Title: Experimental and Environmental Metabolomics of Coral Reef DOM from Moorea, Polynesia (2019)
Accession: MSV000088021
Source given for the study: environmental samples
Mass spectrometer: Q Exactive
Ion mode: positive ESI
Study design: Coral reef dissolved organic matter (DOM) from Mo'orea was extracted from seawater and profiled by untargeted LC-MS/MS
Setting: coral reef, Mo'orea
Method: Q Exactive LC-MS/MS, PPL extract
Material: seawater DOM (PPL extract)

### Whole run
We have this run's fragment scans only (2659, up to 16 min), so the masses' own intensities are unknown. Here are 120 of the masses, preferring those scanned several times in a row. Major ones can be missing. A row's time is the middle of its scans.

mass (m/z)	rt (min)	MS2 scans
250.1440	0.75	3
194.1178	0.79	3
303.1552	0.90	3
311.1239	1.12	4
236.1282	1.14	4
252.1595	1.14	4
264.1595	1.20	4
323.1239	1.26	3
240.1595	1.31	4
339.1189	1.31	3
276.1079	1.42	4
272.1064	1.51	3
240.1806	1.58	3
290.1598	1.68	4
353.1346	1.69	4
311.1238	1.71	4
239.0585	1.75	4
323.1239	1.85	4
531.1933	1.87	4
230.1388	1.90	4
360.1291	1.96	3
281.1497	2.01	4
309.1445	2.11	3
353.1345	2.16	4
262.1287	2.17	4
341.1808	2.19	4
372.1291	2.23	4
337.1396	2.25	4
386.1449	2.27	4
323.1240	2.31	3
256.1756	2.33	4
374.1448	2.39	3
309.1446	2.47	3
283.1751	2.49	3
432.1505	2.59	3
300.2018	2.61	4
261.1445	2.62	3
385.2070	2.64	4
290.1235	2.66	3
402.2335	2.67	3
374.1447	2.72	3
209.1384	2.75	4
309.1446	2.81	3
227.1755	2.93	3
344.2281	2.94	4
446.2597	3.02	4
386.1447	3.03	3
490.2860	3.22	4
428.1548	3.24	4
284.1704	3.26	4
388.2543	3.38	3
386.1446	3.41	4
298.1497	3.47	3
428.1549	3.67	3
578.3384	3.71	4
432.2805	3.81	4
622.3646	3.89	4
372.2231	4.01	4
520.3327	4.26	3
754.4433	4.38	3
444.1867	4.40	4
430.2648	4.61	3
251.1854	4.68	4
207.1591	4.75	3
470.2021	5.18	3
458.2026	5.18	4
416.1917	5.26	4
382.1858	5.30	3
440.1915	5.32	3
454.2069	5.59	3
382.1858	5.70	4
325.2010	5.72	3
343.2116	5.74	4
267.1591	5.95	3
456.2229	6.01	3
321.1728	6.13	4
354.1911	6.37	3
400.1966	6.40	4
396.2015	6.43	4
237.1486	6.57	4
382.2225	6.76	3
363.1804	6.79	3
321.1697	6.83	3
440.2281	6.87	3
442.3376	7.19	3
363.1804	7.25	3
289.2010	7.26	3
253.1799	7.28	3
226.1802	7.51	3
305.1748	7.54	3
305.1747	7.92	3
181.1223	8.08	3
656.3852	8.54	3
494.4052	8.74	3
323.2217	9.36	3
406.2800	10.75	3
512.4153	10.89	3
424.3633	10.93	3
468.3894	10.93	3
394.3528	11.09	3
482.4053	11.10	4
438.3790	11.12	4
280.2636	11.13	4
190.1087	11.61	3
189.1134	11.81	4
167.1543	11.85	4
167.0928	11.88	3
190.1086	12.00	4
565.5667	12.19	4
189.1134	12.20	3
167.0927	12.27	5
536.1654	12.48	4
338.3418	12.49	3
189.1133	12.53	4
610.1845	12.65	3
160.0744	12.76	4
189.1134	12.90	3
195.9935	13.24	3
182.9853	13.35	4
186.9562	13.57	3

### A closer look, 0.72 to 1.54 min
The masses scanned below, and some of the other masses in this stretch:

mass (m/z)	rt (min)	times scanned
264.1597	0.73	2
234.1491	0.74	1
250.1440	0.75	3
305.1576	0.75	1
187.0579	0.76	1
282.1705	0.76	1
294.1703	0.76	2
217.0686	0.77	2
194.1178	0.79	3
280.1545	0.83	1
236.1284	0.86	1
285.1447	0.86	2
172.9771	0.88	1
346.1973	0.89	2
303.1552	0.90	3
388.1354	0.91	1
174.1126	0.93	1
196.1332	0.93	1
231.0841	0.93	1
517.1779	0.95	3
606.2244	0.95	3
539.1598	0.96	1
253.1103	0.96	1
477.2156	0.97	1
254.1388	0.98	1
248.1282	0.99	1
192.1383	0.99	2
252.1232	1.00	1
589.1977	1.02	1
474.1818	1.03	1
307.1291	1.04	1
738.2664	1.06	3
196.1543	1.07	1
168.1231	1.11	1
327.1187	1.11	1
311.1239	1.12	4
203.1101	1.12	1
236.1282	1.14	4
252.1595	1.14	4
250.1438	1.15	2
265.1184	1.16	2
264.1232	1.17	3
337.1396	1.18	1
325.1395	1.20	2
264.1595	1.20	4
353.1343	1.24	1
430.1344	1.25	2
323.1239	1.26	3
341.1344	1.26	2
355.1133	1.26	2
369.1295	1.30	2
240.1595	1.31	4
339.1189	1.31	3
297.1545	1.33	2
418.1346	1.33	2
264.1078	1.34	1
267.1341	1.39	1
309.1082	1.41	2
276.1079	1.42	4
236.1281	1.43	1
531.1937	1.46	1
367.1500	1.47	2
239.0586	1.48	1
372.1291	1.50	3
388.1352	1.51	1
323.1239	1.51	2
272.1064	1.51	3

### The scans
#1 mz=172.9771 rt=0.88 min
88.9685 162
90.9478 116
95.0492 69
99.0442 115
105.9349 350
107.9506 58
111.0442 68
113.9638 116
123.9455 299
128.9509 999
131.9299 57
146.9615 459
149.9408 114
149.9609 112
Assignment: Likely inorganic or metal-containing ion.

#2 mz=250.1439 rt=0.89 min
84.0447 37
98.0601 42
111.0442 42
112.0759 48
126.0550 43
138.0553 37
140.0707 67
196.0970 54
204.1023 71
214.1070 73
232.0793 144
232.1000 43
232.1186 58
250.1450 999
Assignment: Ion formula probably C14H20NO3+.
Peak assignments:
250.1450 C14H20NO3+ (precursor)
204.1023 C12H14NO2+ (C2H6O lost)
196.0970 C10H14NO3+ (C4H6 lost)
140.0707 C7H10NO2+ (C7H10O lost)
138.0553 C7H8NO2+ (C7H12O lost)
126.0550 C6H8NO2+ (C8H12O lost)
112.0759 C6H10NO+ (C8H10O2 lost)
111.0442 C6H7O2+ (C8H13NO lost)
98.0601 C5H8NO+ (C9H12O2 lost)
84.0447 C4H6NO+ (C10H14O2 lost)

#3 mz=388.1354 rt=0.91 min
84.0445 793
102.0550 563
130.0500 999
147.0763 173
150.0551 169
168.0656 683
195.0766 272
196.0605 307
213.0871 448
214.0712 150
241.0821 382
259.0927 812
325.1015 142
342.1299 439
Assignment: Ion C15H22N3O9+, likely [M+H]+ of C15H21N3O9; structure open.
Peak assignments:
342.1299 C14H20N3O7+ (CH2O2 lost)
259.0927 C10H15N2O6+ (C5H7NO3 lost)
241.0821 C10H13N2O5+ (C5H9NO4 lost)
214.0712 C9H12NO5+ (C6H10N2O4 lost)
213.0871 C9H13N2O4+ (C6H9NO5 lost)
196.0605 C9H10NO4+ (C6H12N2O5 lost)
195.0766 C9H11N2O3+ (C6H11NO6 lost)
168.0656 C8H10NO3+
150.0551 C8H8NO2+
147.0763 C5H11N2O3+
130.0500 C5H8NO3+
102.0550 C4H8NO2+
84.0445 C4H6NO+

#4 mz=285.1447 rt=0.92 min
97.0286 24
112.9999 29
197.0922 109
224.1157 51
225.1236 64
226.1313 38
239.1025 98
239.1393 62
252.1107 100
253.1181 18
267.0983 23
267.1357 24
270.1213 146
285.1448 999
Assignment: Likely Palythene, CC=CNC1=C(OC)C(=NCC(=O)O)CC(O)(CO)C1 (C13H20N2O5, [M+H]+). Class: Carboxylic acids and derivatives.
Candidates for C13H20N2O5 [M+H]+, with the chance of each:
0.74 Palythene, CC=CNC1=C(OC)C(=NCC(=O)O)CC(O)(CO)C1
0.26 something else
Peak assignments:
285.1448 C13H21N2O5+ (precursor)
270.1213 C12H18N2O5+•
253.1181 C12H17N2O4+ (CH4O lost)
252.1107 C12H16N2O4+•
239.1393 C12H19N2O3+ (CH2O2 lost)
239.1025 C11H15N2O4+ (C2H6O lost)
226.1313 C11H18N2O3+•
225.1236 C11H17N2O3+ from *N=C1CC(O)(CO)CC(NC=CC)=C1OC
224.1157 C11H16N2O3+•
197.0922 C9H13N2O3+ (C4H8O2 lost)
97.0286 C5H5O2+ (C8H16N2O3 lost)

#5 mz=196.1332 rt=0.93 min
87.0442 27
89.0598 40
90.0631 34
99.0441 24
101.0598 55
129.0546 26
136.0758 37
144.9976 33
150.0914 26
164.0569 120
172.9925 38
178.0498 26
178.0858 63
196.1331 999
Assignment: Ion formula probably C11H18NO2+.

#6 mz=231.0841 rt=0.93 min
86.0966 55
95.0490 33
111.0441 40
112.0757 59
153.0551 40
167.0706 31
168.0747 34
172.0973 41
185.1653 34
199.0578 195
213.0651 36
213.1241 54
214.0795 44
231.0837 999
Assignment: Neutral losses: CH4O to 199.0578. Low-mass fragments fit 112.0757 C6H10NO+, 95.0490 C6H7O+. No formula scored well. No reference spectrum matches.

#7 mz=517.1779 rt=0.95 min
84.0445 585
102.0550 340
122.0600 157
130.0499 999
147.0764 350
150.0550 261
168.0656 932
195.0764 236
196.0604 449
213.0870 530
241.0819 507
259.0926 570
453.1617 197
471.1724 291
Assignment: Ion formula probably C20H29N4O12+.
Peak assignments:
471.1724 C19H27N4O10+ (CH2O2 lost)
453.1617 C19H25N4O9+ (CH2O2 + H2O lost)
259.0926 C10H15N2O6+
241.0819 C10H13N2O5+
213.0870 C9H13N2O4+
196.0604 C9H10NO4+
195.0764 C9H11N2O3+
168.0656 C8H10NO3+
150.0550 C8H8NO2+
147.0764 C5H11N2O3+
130.0499 C5H8NO3+
122.0600 C7H8NO+
102.0550 C4H8NO2+
84.0445 C4H6NO+

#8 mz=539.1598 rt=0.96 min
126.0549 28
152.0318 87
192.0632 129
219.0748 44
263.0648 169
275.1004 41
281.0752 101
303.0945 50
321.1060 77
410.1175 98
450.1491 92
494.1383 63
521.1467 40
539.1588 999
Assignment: Ion formula probably C20H28N4NaO12+.
Peak assignments:
539.1588 C20H28N4NaO12+ (precursor)
494.1383 C19H25N3NaO11+ (CH3NO lost)
450.1491 C18H25N3NaO9+ (C2H3NO3 lost)
410.1175 C15H21N3NaO9+ (C5H7NO3 lost)
321.1060 C13H18N2NaO6+
281.0752 C10H14N2NaO6+
275.1004 C12H16N2NaO4+
263.0648 C10H12N2NaO5+
219.0748 C9H12N2NaO3+
192.0632 C8H11NNaO3+
152.0318 C5H7NNaO3+
126.0549 C6H8NO2+

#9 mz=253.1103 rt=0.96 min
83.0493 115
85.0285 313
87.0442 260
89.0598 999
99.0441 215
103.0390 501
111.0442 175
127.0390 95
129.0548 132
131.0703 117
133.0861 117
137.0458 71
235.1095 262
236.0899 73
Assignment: Low-mass fragments fit 137.0458 C5H5N4O+, 133.0861 C6H13O3+, 131.0703 C6H11O3+, 103.0390 C4H7O3+, 89.0598 C4H9O2+, 87.0442 C4H7O2+, 83.0493 C5H7O+. Commonly read as 89.0598 (polyethylene glycol unit), though other structures fit. Ranked ion formulas (unconfirmed): C10H21O5S+, score 0.17. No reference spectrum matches.

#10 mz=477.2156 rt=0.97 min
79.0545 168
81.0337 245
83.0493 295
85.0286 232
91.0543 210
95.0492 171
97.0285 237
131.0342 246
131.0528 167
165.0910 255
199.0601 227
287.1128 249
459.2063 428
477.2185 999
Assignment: Neutral losses: H2O to 459.2063. Low-mass fragments fit 165.0910 C10H13O2+, 131.0342 C5H7O4+, 97.0285 C5H5O2+, 95.0492 C6H7O+, 91.0543 C7H7+, 85.0286 C4H5O2+, 83.0493 C5H7O+, 81.0337 C5H5O+, 79.0545 C6H7+. Commonly read as 91.0543 (benzyl or tropylium), though other structures fit. Ranked ion formulas (unconfirmed): C22H37O9S+, score 0.29. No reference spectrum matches.

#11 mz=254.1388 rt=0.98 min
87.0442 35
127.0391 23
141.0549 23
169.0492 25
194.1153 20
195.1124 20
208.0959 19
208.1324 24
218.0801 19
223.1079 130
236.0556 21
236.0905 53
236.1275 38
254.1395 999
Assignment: The ion is C13H20NO4+. This ion alone may not settle the call.

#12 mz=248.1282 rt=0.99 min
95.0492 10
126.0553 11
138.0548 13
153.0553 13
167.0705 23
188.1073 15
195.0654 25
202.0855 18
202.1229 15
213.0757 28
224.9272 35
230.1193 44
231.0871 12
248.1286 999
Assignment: Ion formula probably C14H18NO3+.
Peak assignments:
248.1286 C14H18NO3+ (precursor)
202.1229 C13H16NO+ (CH2O2 lost)
202.0855 C12H12NO2+ (C2H6O lost)
188.1073 C12H14NO+ (C2H4O2 lost)
167.0705 C9H11O3+ (C5H7N lost)
153.0553 C8H9O3+ (C6H9N lost)
138.0548 C7H8NO2+ (C7H10O lost)
126.0553 C6H8NO2+ (C8H10O lost)
95.0492 C6H7O+ (C8H11NO2 lost)

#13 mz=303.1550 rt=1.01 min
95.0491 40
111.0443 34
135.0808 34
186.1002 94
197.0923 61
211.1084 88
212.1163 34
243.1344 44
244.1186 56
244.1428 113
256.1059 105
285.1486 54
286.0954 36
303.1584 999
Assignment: Neutral losses: C2H4O2 to 243.1344. Low-mass fragments fit 135.0808 C9H11O+, 111.0443 C6H7O2+, 95.0491 C6H7O+. No formula scored well. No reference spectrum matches.

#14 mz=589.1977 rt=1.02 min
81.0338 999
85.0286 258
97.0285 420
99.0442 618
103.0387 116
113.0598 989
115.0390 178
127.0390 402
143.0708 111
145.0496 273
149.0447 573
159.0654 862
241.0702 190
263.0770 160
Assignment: Ion formula probably C22H37O18+.
Peak assignments:
263.0770 C10H15O8+
241.0702 C11H13O6+
159.0654 C7H11O4+
149.0447 C5H9O5+
145.0496 C6H9O4+
143.0708 C7H11O3+
127.0390 C6H7O3+
115.0390 C5H7O3+
113.0598 C6H9O2+
103.0387 C4H7O3+
99.0442 C5H7O2+
97.0285 C5H5O2+
85.0286 C4H5O2+
81.0338 C5H5O+

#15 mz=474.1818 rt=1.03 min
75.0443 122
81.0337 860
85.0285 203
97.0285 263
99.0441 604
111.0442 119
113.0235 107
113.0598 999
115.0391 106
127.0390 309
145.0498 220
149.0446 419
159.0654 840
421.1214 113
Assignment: Ion C17H32NO14+, likely [M+NH4]+ of C17H28O14; structure open.
Peak assignments:
159.0654 C7H11O4+
149.0446 C5H9O5+
145.0498 C6H9O4+
127.0390 C6H7O3+
115.0391 C5H7O3+
113.0598 C6H9O2+
113.0235 C5H5O3+
111.0442 C6H7O2+
99.0441 C5H7O2+
97.0285 C5H5O2+
85.0285 C4H5O2+
81.0337 C5H5O+
75.0443 C3H7O2+

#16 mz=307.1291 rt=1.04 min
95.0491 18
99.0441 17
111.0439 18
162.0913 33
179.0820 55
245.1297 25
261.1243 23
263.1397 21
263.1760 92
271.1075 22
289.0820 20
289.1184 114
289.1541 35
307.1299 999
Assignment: Ion formula probably C15H19N2O5+.
Peak assignments:
307.1299 C15H19N2O5+ (precursor)
289.1184 C15H17N2O4+ (H2O lost)
271.1075 C15H15N2O3+ (2 H2O lost)
263.1397 C14H19N2O3+ (CO2 lost)
261.1243 C14H17N2O3+ (CH2O2 lost)
179.0820 C9H11N2O2+ (C6H8O3 lost)
162.0913 C10H12NO+ (C5H7NO4 lost)
111.0439 C6H7O2+ (C9H12N2O3 lost)
99.0441 C5H7O2+
95.0491 C6H7O+

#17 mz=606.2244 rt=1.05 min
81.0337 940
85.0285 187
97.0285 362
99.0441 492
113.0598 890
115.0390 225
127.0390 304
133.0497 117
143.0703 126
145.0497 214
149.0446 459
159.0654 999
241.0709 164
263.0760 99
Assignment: Ion C22H40NO18+, likely [M+NH4]+ of C22H36O18; structure open.
Peak assignments:
263.0760 C10H15O8+
241.0709 C11H13O6+
159.0654 C7H11O4+
149.0446 C5H9O5+
145.0497 C6H9O4+
143.0703 C7H11O3+
133.0497 C5H9O4+
127.0390 C6H7O3+
115.0390 C5H7O3+
113.0598 C6H9O2+
99.0441 C5H7O2+
97.0285 C5H5O2+
85.0285 C4H5O2+
81.0337 C5H5O+

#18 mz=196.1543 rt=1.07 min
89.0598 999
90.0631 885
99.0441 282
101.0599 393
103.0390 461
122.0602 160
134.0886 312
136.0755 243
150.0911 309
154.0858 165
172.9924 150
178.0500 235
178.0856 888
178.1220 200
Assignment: Ion formula probably C8H22NO4+.

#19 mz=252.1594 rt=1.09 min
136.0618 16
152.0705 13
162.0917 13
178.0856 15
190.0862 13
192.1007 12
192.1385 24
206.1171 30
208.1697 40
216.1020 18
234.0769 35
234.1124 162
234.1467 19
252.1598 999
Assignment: Ion formula probably C14H22NO3+.

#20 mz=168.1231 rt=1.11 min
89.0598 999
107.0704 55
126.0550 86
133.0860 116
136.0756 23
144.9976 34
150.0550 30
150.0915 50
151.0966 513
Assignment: Likely Triethylene glycol, OCCOCCOCCO (C6H14O4, [M+NH4]+).
Candidates for C6H14O4 [M+NH4]+, with the chance of each:
0.81 Triethylene glycol, OCCOCCOCCO
0.19 something else
Peak assignments:
151.0966 C6H15O4+ (NH3 lost)
133.0860 C6H13O3+ (H2O + NH3 lost)
107.0704 C4H11O3+ from *OCCOCCO
89.0598 C4H9O2+ from *CCOCCO

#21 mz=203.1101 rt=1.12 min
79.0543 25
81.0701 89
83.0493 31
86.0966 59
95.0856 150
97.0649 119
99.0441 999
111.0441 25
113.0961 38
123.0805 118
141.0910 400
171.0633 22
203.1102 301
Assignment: Ion formula probably C10H19O2S+.
Peak assignments:
203.1102 C10H19O2S+ (precursor)
141.0910 C8H13O2+ (C2H6S lost)
123.0805 C8H11O+
99.0441 C5H7O2+ (C5H12S lost)
97.0649 C6H9O+ (C4H10OS lost)
95.0856 C7H11+ (C3H8O2S lost)
81.0701 C6H9+ (C4H10O2S lost)

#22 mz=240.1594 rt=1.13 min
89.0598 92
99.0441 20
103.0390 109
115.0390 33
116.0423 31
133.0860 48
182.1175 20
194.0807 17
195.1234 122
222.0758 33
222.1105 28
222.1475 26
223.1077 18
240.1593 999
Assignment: Ion formula probably C13H22NO3+.
Peak assignments:
240.1593 C13H22NO3+ (precursor)
182.1175 C10H16NO2+ (C3H6O lost)
115.0390 C5H7O3+ (C8H15N lost)
103.0390 C4H7O3+ (C9H15N lost)
99.0441 C5H7O2+ (C8H15NO lost)

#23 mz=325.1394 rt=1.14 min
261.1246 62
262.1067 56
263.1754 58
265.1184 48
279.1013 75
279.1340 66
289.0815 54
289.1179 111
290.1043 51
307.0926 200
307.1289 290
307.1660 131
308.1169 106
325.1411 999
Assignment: Ion C15H21N2O6+, likely [M+H]+ of C15H20N2O6; structure open.
Peak assignments:
325.1411 C15H21N2O6+ (precursor)
307.1289 C15H19N2O5+ (H2O lost)
289.1179 C15H17N2O4+ (2 H2O lost)
279.1340 C14H19N2O4+ (CH2O2 lost)
265.1184 C13H17N2O4+ (C2H4O2 lost)
262.1067 C14H16NO4+ (CH5NO2 lost)

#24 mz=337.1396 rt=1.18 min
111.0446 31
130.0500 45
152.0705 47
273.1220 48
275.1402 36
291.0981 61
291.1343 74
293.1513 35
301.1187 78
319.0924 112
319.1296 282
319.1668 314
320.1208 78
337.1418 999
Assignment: Neutral losses: H2O to 319.1296, 2 H2O to 301.1187, CH2O2 to 291.1343, C2H6O to 291.0981. Low-mass fragments fit 152.0705 C8H10NO2+, 130.0500 C5H8NO3+. No formula scored well. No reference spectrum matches.

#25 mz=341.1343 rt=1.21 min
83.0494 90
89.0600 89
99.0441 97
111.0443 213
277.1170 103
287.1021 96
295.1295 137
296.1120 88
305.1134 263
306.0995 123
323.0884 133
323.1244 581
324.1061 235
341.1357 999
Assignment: The ion is C15H21N2O7+. A better scan would help confirm this.
Peak assignments:
341.1357 C15H21N2O7+ (precursor)
323.1244 C15H19N2O6+ (H2O lost)
305.1134 C15H17N2O5+ (2 H2O lost)
295.1295 C14H19N2O5+ (CH2O2 lost)
287.1021 C15H15N2O4+ (3 H2O lost)
111.0443 C6H7O2+
99.0441 C5H7O2+
89.0600 C4H9O2+
83.0494 C5H7O+

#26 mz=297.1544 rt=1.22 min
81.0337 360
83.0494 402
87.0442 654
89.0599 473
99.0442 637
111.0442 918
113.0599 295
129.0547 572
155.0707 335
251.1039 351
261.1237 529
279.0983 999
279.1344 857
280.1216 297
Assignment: Low-mass fragments fit 89.0599 C4H9O2+, 87.0442 C4H7O2+, 83.0494 C5H7O+, 81.0337 C5H5O+. Commonly read as 89.0599 (polyethylene glycol unit), though other structures fit. No formula scored well. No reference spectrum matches.

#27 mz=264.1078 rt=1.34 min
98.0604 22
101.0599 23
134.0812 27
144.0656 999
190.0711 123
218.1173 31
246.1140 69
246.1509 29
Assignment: Ion formula probably C10H18NO7+.
Peak assignments:
190.0711 C7H12NO5+ (C3H6O2 lost)
144.0656 C6H10NO3+ (C4H8O4 lost)

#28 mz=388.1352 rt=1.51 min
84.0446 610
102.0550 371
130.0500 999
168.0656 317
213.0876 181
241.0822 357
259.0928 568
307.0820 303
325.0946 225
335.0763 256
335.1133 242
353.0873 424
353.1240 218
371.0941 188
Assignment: Ion C15H22N3O9+, likely [M+H]+ of C15H21N3O9; structure open.
Peak assignments:
259.0928 C10H15N2O6+ (C5H7NO3 lost)
241.0822 C10H13N2O5+ (C5H9NO4 lost)
213.0876 C9H13N2O4+ (C6H9NO5 lost)
168.0656 C8H10NO3+
130.0500 C5H8NO3+
102.0550 C4H8NO2+
84.0446 C4H6NO+

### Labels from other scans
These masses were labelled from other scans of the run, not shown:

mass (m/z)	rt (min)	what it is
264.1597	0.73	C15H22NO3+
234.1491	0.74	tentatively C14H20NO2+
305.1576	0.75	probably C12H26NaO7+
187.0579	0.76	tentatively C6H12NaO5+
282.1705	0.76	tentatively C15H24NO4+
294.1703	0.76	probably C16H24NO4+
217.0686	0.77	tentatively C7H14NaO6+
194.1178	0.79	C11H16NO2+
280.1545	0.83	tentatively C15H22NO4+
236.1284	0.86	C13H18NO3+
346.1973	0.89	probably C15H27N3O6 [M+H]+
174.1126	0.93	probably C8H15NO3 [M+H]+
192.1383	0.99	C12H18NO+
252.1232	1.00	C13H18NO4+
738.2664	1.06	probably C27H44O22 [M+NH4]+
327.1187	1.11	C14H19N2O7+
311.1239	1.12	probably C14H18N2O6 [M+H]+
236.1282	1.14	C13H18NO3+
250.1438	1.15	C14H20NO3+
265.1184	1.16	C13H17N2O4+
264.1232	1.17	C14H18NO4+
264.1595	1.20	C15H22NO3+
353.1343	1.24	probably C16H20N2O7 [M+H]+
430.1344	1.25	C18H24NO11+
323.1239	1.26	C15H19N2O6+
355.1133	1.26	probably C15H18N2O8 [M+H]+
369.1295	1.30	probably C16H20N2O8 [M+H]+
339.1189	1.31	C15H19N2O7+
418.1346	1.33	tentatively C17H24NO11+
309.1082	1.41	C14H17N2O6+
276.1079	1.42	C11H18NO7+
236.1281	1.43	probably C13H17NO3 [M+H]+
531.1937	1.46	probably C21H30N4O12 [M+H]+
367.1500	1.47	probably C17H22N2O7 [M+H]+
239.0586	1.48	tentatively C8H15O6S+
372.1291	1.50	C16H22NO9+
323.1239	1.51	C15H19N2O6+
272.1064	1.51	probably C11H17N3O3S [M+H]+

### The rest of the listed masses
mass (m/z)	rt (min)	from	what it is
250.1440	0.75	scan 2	tentatively C14H20NO3+
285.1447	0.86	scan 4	likely Palythene, C13H20N2O5 [M+H]+
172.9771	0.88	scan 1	probably an inorganic or metal-containing ion
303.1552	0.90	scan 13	no label
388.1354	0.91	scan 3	probably C15H21N3O9 [M+H]+
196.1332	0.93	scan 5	tentatively C11H18NO2+
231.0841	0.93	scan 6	no label
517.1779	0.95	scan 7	tentatively C20H29N4O12+
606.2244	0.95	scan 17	probably C22H36O18 [M+NH4]+
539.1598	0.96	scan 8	tentatively C20H28N4NaO12+
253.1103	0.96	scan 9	no label
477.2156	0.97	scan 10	no label
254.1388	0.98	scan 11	probably C13H20NO4+
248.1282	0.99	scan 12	tentatively C14H18NO3+
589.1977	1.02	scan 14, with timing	probably [M+H]+ of the molecule that gives 606.2244 (C22H36O18)
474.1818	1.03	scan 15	probably C17H28O14 [M+NH4]+
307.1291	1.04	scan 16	tentatively C15H19N2O5+
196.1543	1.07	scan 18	tentatively C8H22NO4+
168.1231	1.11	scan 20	likely Triethylene glycol, C6H14O4 [M+NH4]+, usually a lab contaminant
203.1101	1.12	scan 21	tentatively C10H19O2S+
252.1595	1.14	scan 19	tentatively C14H22NO3+
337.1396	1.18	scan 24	no label
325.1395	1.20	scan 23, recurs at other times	probably C15H20N2O6 [M+H]+ (perhaps background, or a peak's tail)
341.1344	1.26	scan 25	probably C15H21N2O7+
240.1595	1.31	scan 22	tentatively C13H22NO3+
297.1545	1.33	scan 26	no label
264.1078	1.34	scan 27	tentatively C10H18NO7+
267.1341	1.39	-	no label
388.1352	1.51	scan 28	probably C15H21N3O9 [M+H]+

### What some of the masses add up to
- At 0.95 min, 2 masses probably come from one molecule, C22H36O18: 606.2244 [M+NH4]+ and 589.1977 [M+H]+.